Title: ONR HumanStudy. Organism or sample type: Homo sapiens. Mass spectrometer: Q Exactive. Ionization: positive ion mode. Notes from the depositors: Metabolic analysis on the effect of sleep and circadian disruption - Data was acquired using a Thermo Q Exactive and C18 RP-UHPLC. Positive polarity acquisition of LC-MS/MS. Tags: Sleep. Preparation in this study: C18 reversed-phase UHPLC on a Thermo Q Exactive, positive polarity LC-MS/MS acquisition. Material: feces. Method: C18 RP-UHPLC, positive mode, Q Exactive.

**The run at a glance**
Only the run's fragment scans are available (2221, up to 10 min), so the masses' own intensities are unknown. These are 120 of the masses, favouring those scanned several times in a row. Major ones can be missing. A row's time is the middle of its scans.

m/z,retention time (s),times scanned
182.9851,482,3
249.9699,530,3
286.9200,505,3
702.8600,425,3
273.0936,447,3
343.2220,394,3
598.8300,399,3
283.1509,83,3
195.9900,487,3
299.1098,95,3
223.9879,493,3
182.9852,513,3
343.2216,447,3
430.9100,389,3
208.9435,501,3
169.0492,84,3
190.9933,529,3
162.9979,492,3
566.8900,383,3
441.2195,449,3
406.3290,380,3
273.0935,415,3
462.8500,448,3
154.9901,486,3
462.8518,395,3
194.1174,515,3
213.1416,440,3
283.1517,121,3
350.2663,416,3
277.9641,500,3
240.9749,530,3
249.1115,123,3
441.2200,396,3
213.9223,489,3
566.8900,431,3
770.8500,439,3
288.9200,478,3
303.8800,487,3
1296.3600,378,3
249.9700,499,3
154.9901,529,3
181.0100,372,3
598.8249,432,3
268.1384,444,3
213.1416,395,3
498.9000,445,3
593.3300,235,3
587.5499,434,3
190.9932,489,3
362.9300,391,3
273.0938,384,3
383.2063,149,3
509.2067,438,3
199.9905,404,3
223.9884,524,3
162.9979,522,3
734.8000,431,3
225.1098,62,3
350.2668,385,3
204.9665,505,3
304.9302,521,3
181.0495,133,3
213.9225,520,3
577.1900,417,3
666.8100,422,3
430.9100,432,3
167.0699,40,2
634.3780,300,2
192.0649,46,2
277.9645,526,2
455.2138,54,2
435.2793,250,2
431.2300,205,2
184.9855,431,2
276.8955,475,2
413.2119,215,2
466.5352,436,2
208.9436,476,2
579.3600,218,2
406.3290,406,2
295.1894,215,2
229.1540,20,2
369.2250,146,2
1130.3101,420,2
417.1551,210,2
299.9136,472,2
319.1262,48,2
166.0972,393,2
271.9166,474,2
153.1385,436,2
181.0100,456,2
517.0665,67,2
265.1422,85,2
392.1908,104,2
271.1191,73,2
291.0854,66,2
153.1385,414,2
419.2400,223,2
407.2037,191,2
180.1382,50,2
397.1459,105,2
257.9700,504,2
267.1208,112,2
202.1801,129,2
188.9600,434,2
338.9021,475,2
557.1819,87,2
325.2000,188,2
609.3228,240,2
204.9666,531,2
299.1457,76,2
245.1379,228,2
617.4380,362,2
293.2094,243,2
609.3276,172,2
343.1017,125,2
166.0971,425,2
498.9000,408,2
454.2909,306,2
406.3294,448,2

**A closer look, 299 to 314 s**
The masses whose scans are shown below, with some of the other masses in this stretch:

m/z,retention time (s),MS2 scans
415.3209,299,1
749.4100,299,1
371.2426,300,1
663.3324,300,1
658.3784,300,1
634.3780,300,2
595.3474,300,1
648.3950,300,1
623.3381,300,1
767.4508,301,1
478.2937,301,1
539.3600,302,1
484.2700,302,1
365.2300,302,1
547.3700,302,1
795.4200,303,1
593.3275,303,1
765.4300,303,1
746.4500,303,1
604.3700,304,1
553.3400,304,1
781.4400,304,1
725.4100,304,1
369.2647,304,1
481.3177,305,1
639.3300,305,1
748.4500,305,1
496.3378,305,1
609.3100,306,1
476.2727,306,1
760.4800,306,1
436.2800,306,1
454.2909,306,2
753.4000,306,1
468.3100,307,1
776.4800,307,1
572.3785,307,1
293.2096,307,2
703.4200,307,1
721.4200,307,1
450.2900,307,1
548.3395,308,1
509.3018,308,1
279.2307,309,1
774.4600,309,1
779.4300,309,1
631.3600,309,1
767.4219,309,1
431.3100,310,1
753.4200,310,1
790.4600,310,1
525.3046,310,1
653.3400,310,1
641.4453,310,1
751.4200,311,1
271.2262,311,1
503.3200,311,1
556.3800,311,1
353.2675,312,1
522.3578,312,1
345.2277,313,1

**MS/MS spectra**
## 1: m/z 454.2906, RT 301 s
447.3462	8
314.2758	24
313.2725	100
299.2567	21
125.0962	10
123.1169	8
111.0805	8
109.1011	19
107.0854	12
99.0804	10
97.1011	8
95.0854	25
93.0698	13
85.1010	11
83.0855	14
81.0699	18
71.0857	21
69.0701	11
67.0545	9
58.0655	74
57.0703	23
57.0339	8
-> [M+H]+ of LPE 16:0, C21H44NO7P (rule-based lipid annotation).
Peak assignments:
313.2725 C19H37O3+
299.2567 C18H35O3+
123.1169 C9H15+
111.0805 C7H11O+
109.1011 C8H13+
107.0854 C8H11+
99.0804 C6H11O+
97.1011 C7H13+
95.0854 C7H11+
93.0698 C7H9+
85.1010 C6H13+
83.0855 C6H11+
81.0699 C6H9+
71.0857 C5H11+
69.0701 C5H9+
67.0545 C5H7+
58.0655 C3H8N+
57.0703 C4H9+
57.0339 C3H5O+

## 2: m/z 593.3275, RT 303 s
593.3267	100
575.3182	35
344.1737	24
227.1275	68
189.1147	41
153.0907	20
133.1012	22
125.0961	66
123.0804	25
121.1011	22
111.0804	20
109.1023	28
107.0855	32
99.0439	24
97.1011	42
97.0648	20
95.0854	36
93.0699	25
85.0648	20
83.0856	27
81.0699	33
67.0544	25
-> Ion C30H50NaO10+, likely [M+Na]+ of C30H50O10; structure open. Another ion of the same compound would help confirm this.
Peak assignments:
593.3267 C30H50NaO10+ (precursor)
575.3182 C30H48NaO9+
227.1275 C12H19O4+
153.0907 C9H13O2+
133.1012 C10H13+
121.1011 C9H13+
111.0804 C7H11O+
109.1023 C8H13+
107.0855 C8H11+
99.0439 C5H7O2+
97.1011 C7H13+
97.0648 C6H9O+
95.0854 C7H11+
93.0699 C7H9+
85.0648 C5H9O+
83.0856 C6H11+
81.0699 C6H9+
67.0544 C5H7+

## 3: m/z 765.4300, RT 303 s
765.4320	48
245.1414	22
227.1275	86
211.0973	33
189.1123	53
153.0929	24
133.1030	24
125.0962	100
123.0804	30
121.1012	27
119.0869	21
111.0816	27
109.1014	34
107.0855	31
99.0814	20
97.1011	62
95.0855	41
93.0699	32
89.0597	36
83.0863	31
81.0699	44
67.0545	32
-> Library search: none. No confident formula. Low-mass fragments fit 121.1012 C9H13+, 111.0816 C7H11O+, 109.1014 C8H13+, 107.0855 C8H11+, 99.0814 C6H11O+, 97.1011 C7H13+, 95.0855 C7H11+, 93.0699 C7H9+, 89.0597 C4H9O2+, 83.0863 C6H11+, 81.0699 C6H9+, 67.0545 C5H7+. Often a marker: 89.0597 (polyethylene glycol unit); isomers are possible.

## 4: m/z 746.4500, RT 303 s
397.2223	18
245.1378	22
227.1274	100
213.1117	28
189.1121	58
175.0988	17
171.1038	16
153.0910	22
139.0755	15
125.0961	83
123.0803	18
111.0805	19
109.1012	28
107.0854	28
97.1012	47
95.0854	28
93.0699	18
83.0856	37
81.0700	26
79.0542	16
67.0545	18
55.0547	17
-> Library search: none. No confident formula. Low-mass fragments fit 109.1012 C8H13+, 107.0854 C8H11+, 97.1012 C7H13+, 95.0854 C7H11+, 93.0699 C7H9+, 83.0856 C6H11+, 81.0700 C6H9+, 79.0542 C6H7+, 67.0545 C5H7+, 55.0547 C4H7+.

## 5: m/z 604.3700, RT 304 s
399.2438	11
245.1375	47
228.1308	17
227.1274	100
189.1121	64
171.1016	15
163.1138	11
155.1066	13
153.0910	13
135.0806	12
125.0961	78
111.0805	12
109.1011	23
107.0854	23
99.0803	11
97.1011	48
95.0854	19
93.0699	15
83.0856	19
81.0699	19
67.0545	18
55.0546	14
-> Ion formula probably C30H54NO11+.
Peak assignments:
245.1375 C12H21O5+
227.1274 C12H19O4+
189.1121 C9H17O4+
171.1016 C9H15O3+
155.1066 C9H15O2+
153.0910 C9H13O2+
135.0806 C9H11O+
111.0805 C7H11O+
109.1011 C8H13+
107.0854 C8H11+
99.0803 C6H11O+
97.1011 C7H13+
95.0854 C7H11+
93.0699 C7H9+
83.0856 C6H11+
81.0699 C6H9+
67.0545 C5H7+
55.0546 C4H7+

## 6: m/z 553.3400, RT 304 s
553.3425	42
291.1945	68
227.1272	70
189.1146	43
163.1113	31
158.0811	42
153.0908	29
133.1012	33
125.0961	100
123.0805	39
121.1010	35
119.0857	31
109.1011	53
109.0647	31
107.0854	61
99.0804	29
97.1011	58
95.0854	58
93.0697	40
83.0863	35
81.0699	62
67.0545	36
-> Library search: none. Formula candidates: C29H50N2O6P+, score 0.12. Low-mass fragments fit 133.1012 C10H13+, 121.1010 C9H13+, 119.0857 C9H11+, 109.1011 C8H13+, 107.0854 C8H11+, 97.1011 C7H13+, 95.0854 C7H11+, 93.0697 C7H9+, 83.0863 C6H11+, 81.0699 C6H9+, 67.0545 C5H7+.

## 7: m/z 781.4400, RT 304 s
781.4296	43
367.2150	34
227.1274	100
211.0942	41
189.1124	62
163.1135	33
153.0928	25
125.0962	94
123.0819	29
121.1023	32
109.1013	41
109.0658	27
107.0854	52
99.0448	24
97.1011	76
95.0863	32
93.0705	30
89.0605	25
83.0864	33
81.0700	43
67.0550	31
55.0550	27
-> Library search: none. No confident formula. Low-mass fragments fit 121.1023 C9H13+, 109.1013 C8H13+, 109.0658 C7H9O+, 107.0854 C8H11+, 99.0448 C5H7O2+, 97.1011 C7H13+, 95.0863 C7H11+, 93.0705 C7H9+, 89.0605 C4H9O2+, 83.0864 C6H11+, 81.0700 C6H9+, 67.0550 C5H7+, 55.0550 C4H7+. Often a marker: 89.0605 (polyethylene glycol unit); isomers are possible.

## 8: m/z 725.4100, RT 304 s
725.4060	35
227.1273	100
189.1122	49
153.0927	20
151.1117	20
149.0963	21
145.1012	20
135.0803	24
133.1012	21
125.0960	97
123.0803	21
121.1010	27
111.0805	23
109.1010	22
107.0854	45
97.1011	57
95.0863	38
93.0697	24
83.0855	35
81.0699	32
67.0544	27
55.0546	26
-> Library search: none. Formula candidates: C38H61O13+, score 0.21. Low-mass fragments fit 145.1012 C11H13+, 133.1012 C10H13+, 121.1010 C9H13+, 109.1010 C8H13+, 107.0854 C8H11+, 97.1011 C7H13+, 95.0863 C7H11+, 93.0697 C7H9+, 83.0855 C6H11+, 81.0699 C6H9+, 67.0544 C5H7+, 55.0546 C4H7+.

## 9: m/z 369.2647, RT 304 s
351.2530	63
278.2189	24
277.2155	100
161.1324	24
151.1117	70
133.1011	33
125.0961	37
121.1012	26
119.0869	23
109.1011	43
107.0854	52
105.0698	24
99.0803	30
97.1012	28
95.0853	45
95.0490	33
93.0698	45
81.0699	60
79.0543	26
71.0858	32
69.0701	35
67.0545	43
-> Ion formula probably C21H37O5+.
Peak assignments:
351.2530 C21H35O4+
277.2155 C18H29O2+
161.1324 C12H17+
151.1117 C10H15O+
133.1011 C10H13+
121.1012 C9H13+
109.1011 C8H13+
107.0854 C8H11+
105.0698 C8H9+
99.0803 C6H11O+
97.1012 C7H13+
95.0853 C7H11+
95.0490 C6H7O+
93.0698 C7H9+
81.0699 C6H9+
79.0543 C6H7+
71.0858 C5H11+
69.0701 C5H9+
67.0545 C5H7+

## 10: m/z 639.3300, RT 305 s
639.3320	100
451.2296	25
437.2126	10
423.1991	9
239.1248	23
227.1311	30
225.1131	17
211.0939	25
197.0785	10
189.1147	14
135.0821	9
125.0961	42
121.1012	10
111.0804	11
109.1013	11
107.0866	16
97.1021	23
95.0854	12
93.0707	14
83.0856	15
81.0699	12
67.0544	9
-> Ion formula probably C31H52NaO12+. A better scan would help confirm this.
Peak assignments:
639.3320 C31H52NaO12+ (precursor)
437.2126 C21H34NaO8+
239.1248 C11H20NaO4+
225.1131 C12H17O4+
211.0939 C9H16NaO4+
197.0785 C8H14NaO4+
121.1012 C9H13+
111.0804 C7H11O+
109.1013 C8H13+
107.0866 C8H11+
97.1021 C7H13+
95.0854 C7H11+
93.0707 C7H9+
83.0856 C6H11+
81.0699 C6H9+
67.0544 C5H7+

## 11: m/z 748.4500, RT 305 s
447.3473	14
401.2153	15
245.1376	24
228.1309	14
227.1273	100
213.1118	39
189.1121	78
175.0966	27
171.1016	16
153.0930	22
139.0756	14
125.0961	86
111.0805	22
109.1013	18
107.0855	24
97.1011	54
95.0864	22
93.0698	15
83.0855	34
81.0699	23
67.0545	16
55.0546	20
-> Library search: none. Formula candidates: C37H66NO14+, score 0.13. Low-mass fragments fit 109.1013 C8H13+, 107.0855 C8H11+, 97.1011 C7H13+, 95.0864 C7H11+, 93.0698 C7H9+, 83.0855 C6H11+, 81.0699 C6H9+, 67.0545 C5H7+, 55.0546 C4H7+.

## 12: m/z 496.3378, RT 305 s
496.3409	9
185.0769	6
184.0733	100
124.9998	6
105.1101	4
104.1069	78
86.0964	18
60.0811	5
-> lysophosphatidylcholine; LPC 16:0; C24H50NO7P; [M+H]+.
Peak assignments:
496.3409 C24H51NO7P+ (precursor)
184.0733 C5H15NO4P+
124.9998 C2H6O4P+
104.1069 C5H14NO+
86.0964 C5H12N+
60.0811 C3H10N+

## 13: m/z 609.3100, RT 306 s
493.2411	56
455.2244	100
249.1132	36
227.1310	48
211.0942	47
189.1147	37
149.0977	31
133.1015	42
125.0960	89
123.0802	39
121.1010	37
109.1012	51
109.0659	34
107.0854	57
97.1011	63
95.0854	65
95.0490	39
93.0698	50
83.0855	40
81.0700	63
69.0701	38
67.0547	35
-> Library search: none. No confident formula. Low-mass fragments fit 133.1015 C10H13+, 121.1010 C9H13+, 109.1012 C8H13+, 109.0659 C7H9O+, 107.0854 C8H11+, 97.1011 C7H13+, 95.0854 C7H11+, 93.0698 C7H9+, 83.0855 C6H11+, 81.0700 C6H9+, 69.0701 C5H9+, 67.0547 C5H7+.

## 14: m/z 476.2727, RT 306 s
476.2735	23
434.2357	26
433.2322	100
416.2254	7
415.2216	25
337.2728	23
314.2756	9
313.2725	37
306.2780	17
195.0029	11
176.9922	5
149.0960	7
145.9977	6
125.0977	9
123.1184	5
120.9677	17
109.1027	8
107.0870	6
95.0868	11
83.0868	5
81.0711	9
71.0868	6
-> Comes out with scan 1, and the two masses fit one molecule, C21H44NO7P, as [M+H]+ there and [M+Na]+ here. [M+Na]+ of C21H44NO7P. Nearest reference: LPE 16:0; the fit is partial. The spectrum gives chain length, not branching or attachment site. Compound class: lysophosphatidylethanolamine.
Peak assignments:
476.2735 C21H44NNaO7P+ (precursor)
433.2322 C19H39NaO7P+
415.2216 C19H37NaO6P+
313.2725 C19H37O3+
195.0029 C3H9NaO6P+
176.9922 C3H7NaO5P+
145.9977 C2H6NNaO3P+
120.9677 C2H2O4P+

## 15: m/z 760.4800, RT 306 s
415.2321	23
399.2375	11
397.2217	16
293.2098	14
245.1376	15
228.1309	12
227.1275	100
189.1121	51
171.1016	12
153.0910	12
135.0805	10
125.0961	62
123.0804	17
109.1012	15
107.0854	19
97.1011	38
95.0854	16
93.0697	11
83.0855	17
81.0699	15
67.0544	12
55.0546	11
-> Ion C39H70NO13+, likely [M+NH4]+ of C39H66O13; structure open. A better scan would help confirm this.
Peak assignments:
415.2321 C21H35O8+
399.2375 C21H35O7+
397.2217 C21H33O7+
293.2098 C18H29O3+
245.1376 C12H21O5+
227.1275 C12H19O4+
189.1121 C9H17O4+
171.1016 C9H15O3+
153.0910 C9H13O2+
135.0805 C9H11O+
109.1012 C8H13+
107.0854 C8H11+
97.1011 C7H13+
95.0854 C7H11+
93.0697 C7H9+
83.0855 C6H11+
81.0699 C6H9+
67.0544 C5H7+
55.0546 C4H7+

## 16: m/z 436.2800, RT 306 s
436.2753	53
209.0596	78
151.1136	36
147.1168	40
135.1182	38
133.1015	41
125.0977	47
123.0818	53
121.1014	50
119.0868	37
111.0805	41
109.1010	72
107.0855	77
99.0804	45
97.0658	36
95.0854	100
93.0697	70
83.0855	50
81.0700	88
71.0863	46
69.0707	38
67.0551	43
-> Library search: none. Formula candidates: C21H43NO6P+, score 0.24. Low-mass fragments fit 147.1168 C11H15+, 133.1015 C10H13+, 121.1014 C9H13+, 109.1010 C8H13+, 107.0855 C8H11+, 97.0658 C6H9O+, 95.0854 C7H11+, 93.0697 C7H9+, 83.0855 C6H11+, 81.0700 C6H9+, 71.0863 C5H11+, 69.0707 C5H9+, 67.0551 C5H7+.

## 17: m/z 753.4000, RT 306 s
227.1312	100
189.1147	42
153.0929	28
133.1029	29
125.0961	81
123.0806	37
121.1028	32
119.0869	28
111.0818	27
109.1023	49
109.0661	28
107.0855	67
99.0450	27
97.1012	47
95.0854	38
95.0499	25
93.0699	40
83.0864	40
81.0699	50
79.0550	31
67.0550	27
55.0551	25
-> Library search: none. No confident formula. Low-mass fragments fit 109.1023 C8H13+, 107.0855 C8H11+, 99.0450 C5H7O2+, 97.1012 C7H13+, 95.0854 C7H11+, 95.0499 C6H7O+, 93.0699 C7H9+, 83.0864 C6H11+, 81.0699 C6H9+, 79.0550 C6H7+, 67.0550 C5H7+, 55.0551 C4H7+.

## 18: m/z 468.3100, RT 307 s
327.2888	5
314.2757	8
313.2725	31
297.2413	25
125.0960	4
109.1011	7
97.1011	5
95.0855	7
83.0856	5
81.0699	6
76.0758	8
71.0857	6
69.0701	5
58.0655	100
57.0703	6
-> Ion formula probably C22H47NO7P+. A better scan would help confirm this.
Peak assignments:
327.2888 C20H39O3+
313.2725 C19H37O3+
297.2413 C18H33O3+
109.1011 C8H13+
97.1011 C7H13+
95.0855 C7H11+
83.0856 C6H11+
81.0699 C6H9+
76.0758 C3H10NO+
71.0857 C5H11+
69.0701 C5H9+
58.0655 C3H8N+
57.0703 C4H9+

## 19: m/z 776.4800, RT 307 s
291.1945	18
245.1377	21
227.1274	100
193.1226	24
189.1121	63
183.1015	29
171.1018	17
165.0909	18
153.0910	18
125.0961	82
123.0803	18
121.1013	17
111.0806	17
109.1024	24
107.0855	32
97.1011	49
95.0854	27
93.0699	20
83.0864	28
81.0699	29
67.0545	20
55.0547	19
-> Ion formula probably C39H70NO14+. A better scan would help confirm this.
Peak assignments:
291.1945 C18H27O3+
245.1377 C12H21O5+
227.1274 C12H19O4+
193.1226 C12H17O2+
189.1121 C9H17O4+
183.1015 C10H15O3+
171.1018 C9H15O3+
165.0909 C10H13O2+
153.0910 C9H13O2+
121.1013 C9H13+
111.0806 C7H11O+
107.0855 C8H11+
97.1011 C7H13+
95.0854 C7H11+
93.0699 C7H9+
83.0864 C6H11+
81.0699 C6H9+
67.0545 C5H7+
55.0547 C4H7+

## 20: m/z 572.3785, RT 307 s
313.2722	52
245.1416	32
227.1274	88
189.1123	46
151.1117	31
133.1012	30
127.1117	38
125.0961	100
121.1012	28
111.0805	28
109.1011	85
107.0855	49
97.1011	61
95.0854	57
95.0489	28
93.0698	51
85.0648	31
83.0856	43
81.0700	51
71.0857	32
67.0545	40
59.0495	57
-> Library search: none. Formula candidates: C30H54NO9+, score 0.40. Low-mass fragments fit 133.1012 C10H13+, 121.1012 C9H13+, 109.1011 C8H13+, 107.0855 C8H11+, 97.1011 C7H13+, 95.0854 C7H11+, 93.0698 C7H9+, 83.0856 C6H11+, 81.0700 C6H9+, 71.0857 C5H11+, 67.0545 C5H7+, 59.0495 C3H7O+.

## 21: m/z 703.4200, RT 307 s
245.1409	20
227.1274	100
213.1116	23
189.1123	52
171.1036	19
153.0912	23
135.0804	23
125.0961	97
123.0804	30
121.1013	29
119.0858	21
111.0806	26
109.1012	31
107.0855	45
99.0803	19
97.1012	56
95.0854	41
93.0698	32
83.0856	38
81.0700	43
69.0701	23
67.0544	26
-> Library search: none. Formula candidates: C43H59O8+, score 0.20. Low-mass fragments fit 121.1013 C9H13+, 119.0858 C9H11+, 109.1012 C8H13+, 107.0855 C8H11+, 97.1012 C7H13+, 95.0854 C7H11+, 93.0698 C7H9+, 83.0856 C6H11+, 81.0700 C6H9+, 69.0701 C5H9+, 67.0544 C5H7+.

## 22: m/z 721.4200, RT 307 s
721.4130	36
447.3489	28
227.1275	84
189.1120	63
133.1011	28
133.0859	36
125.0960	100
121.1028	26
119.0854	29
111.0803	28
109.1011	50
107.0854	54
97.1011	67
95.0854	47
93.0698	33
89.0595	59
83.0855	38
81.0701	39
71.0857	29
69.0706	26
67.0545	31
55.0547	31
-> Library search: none. No confident formula. Low-mass fragments fit 133.1011 C10H13+, 119.0854 C9H11+, 109.1011 C8H13+, 107.0854 C8H11+, 97.1011 C7H13+, 95.0854 C7H11+, 93.0698 C7H9+, 89.0595 C4H9O2+, 83.0855 C6H11+, 81.0701 C6H9+, 71.0857 C5H11+, 69.0706 C5H9+, 67.0545 C5H7+, 55.0547 C4H7+. Often a marker: 89.0595 (polyethylene glycol unit); isomers are possible.

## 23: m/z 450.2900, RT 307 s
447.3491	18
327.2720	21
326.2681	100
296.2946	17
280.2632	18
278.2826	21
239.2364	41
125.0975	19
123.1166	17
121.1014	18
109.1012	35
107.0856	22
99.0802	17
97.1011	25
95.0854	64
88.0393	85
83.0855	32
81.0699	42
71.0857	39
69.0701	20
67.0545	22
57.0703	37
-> Ion formula probably C22H44NO6S+. A better scan would help confirm this.
Peak assignments:
326.2681 C19H36NO3+
296.2946 C19H38NO+
280.2632 C18H34NO+
278.2826 C19H36N+
239.2364 C16H31O+
123.1166 C9H15+
121.1014 C9H13+
109.1012 C8H13+
107.0856 C8H11+
99.0802 C6H11O+
97.1011 C7H13+
95.0854 C7H11+
88.0393 C3H6NO2+
83.0855 C6H11+
81.0699 C6H9+
71.0857 C5H11+
69.0701 C5H9+
67.0545 C5H7+
57.0703 C4H9+

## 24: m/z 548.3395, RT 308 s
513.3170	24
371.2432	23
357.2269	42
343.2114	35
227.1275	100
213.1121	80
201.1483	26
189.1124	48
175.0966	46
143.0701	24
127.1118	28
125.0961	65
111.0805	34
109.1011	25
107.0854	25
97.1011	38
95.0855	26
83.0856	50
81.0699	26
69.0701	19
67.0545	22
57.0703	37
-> Tentatively CCCCCCCC(=O)OCC(COC(=O)CCC(=O)OC(C)CC(=O)O)OC(=O)CCCCCCC or a related isomer (C27H46O10, [M+NH4]+).
Peak assignments:
371.2432 C20H35O6+
357.2269 C19H33O6+
343.2114 C18H31O6+
227.1275 C12H19O4+
213.1121 C11H17O4+
201.1483 C11H21O3+
189.1124 C9H17O4+
175.0966 C8H15O4+
143.0701 C7H11O3+
127.1118 C8H15O+
111.0805 C7H11O+
109.1011 C8H13+
107.0854 C8H11+
97.1011 C7H13+
95.0855 C7H11+
83.0856 C6H11+
81.0699 C6H9+
69.0701 C5H9+
67.0545 C5H7+
57.0703 C4H9+

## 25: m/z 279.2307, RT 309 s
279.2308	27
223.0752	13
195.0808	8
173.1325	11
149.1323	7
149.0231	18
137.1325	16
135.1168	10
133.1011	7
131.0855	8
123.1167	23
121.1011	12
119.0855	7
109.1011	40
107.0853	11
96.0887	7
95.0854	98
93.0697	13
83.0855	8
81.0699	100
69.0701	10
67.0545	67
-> Composition C18H31O2+; not identified further. Likely class: Fatty Acyls.
Peak assignments:
279.2308 C18H31O2+ (precursor)
149.1323 C11H17+
137.1325 C10H17+
135.1168 C10H15+
133.1011 C10H13+
131.0855 C10H11+
123.1167 C9H15+
121.1011 C9H13+
119.0855 C9H11+
109.1011 C8H13+
107.0853 C8H11+
95.0854 C7H11+
93.0697 C7H9+
83.0855 C6H11+
81.0699 C6H9+
69.0701 C5H9+
67.0545 C5H7+

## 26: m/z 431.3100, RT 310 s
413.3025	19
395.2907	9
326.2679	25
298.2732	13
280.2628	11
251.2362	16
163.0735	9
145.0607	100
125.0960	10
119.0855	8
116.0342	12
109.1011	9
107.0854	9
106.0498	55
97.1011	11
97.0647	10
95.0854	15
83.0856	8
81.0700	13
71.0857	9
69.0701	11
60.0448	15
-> Ion C22H43N2O6+, likely [M+H]+ of C22H42N2O6; structure open.
Peak assignments:
413.3025 C22H41N2O5+
395.2907 C22H39N2O4+
326.2679 C19H36NO3+
298.2732 C18H36NO2+
280.2628 C18H34NO+
251.2362 C17H31O+
145.0607 C5H9N2O3+
119.0855 C9H11+
116.0342 C4H6NO3+
109.1011 C8H13+
107.0854 C8H11+
106.0498 C3H8NO3+
97.1011 C7H13+
97.0647 C6H9O+
95.0854 C7H11+
83.0856 C6H11+
81.0700 C6H9+
71.0857 C5H11+
69.0701 C5H9+
60.0448 C2H6NO+

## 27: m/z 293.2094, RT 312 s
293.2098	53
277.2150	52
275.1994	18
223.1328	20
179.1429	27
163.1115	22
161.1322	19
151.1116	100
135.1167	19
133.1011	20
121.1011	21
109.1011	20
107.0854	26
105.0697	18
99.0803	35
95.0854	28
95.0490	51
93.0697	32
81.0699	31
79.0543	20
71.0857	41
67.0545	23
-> Composition C18H29O3+; not identified further.
Peak assignments:
293.2098 C18H29O3+ (precursor)
275.1994 C18H27O2+
223.1328 C13H19O3+
179.1429 C12H19O+
163.1115 C11H15O+
161.1322 C12H17+
151.1116 C10H15O+
135.1167 C10H15+
133.1011 C10H13+
121.1011 C9H13+
109.1011 C8H13+
107.0854 C8H11+
105.0697 C8H9+
99.0803 C6H11O+
95.0854 C7H11+
95.0490 C6H7O+
93.0697 C7H9+
81.0699 C6H9+
79.0543 C6H7+
71.0857 C5H11+
67.0545 C5H7+

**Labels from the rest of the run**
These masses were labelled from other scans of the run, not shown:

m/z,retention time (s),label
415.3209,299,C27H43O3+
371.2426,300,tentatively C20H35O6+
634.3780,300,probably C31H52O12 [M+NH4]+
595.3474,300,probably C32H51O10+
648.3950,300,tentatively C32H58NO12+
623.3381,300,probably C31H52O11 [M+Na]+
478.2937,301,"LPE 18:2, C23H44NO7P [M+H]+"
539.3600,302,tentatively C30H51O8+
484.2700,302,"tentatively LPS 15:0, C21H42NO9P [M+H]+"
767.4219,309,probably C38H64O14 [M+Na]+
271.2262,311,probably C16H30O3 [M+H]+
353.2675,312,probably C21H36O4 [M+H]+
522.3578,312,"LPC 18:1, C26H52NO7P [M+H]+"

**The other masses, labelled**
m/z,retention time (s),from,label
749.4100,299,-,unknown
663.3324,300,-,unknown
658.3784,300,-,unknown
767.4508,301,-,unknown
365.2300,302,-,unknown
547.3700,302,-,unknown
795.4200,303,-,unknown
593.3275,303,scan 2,probably C30H50O10 [M+Na]+
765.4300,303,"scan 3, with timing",probably [M+Na]+ of the molecule that gives 760.4800 (C39H66O13)
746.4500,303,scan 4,unknown
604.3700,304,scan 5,tentatively C30H54NO11+
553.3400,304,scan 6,unknown
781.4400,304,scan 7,unknown
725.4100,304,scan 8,unknown
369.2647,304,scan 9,tentatively C21H37O5+
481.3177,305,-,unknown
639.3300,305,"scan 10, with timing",probably [M+Na]+ of the molecule that gives 634.3780 (C31H52O12)
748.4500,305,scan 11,unknown
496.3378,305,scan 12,"LPC 16:0, C24H50NO7P [M+H]+"
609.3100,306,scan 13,unknown
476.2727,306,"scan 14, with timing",probably [M+Na]+ of the molecule that gives 454.2909 (LPE 16:0)
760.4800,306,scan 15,probably C39H66O13 [M+NH4]+
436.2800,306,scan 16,unknown
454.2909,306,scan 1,"LPE 16:0, C21H44NO7P [M+H]+"
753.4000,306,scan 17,unknown
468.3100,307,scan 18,tentatively C22H47NO7P+
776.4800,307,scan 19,tentatively C39H70NO14+
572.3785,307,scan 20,unknown
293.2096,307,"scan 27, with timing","C18H29O3+, though it may just be [M+Na]+ of the molecule that gives 271.2262 (C16H30O3)"
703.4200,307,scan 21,unknown
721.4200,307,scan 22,unknown
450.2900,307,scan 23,tentatively C22H44NO6S+
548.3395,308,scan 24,"tentatively CCCCCCCC(=O)OCC(COC(=O)CCC(=O)OC(C)CC(=O)O)OC(=O)CCCCCCC or an isomer, C27H46O10 [M+NH4]+"
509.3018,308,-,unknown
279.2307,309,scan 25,C18H31O2+
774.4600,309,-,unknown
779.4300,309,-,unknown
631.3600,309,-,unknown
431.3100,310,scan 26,probably C22H42N2O6 [M+H]+
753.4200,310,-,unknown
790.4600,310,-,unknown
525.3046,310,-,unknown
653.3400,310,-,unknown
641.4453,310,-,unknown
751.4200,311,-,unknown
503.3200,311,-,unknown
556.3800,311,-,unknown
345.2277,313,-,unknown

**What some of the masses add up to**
- At 300 s, 2 masses probably come from one molecule, C31H52O12: 634.3780 [M+NH4]+ and 639.3300 [M+Na]+.
- At 306 s, 2 masses probably come from one molecule, C39H66O13: 760.4800 [M+NH4]+ and 765.4300 [M+Na]+.
- At 306 s, 2 masses probably come from one molecule, LPE 16:0 (C21H44NO7P): 454.2909 [M+H]+ and 476.2727 [M+Na]+.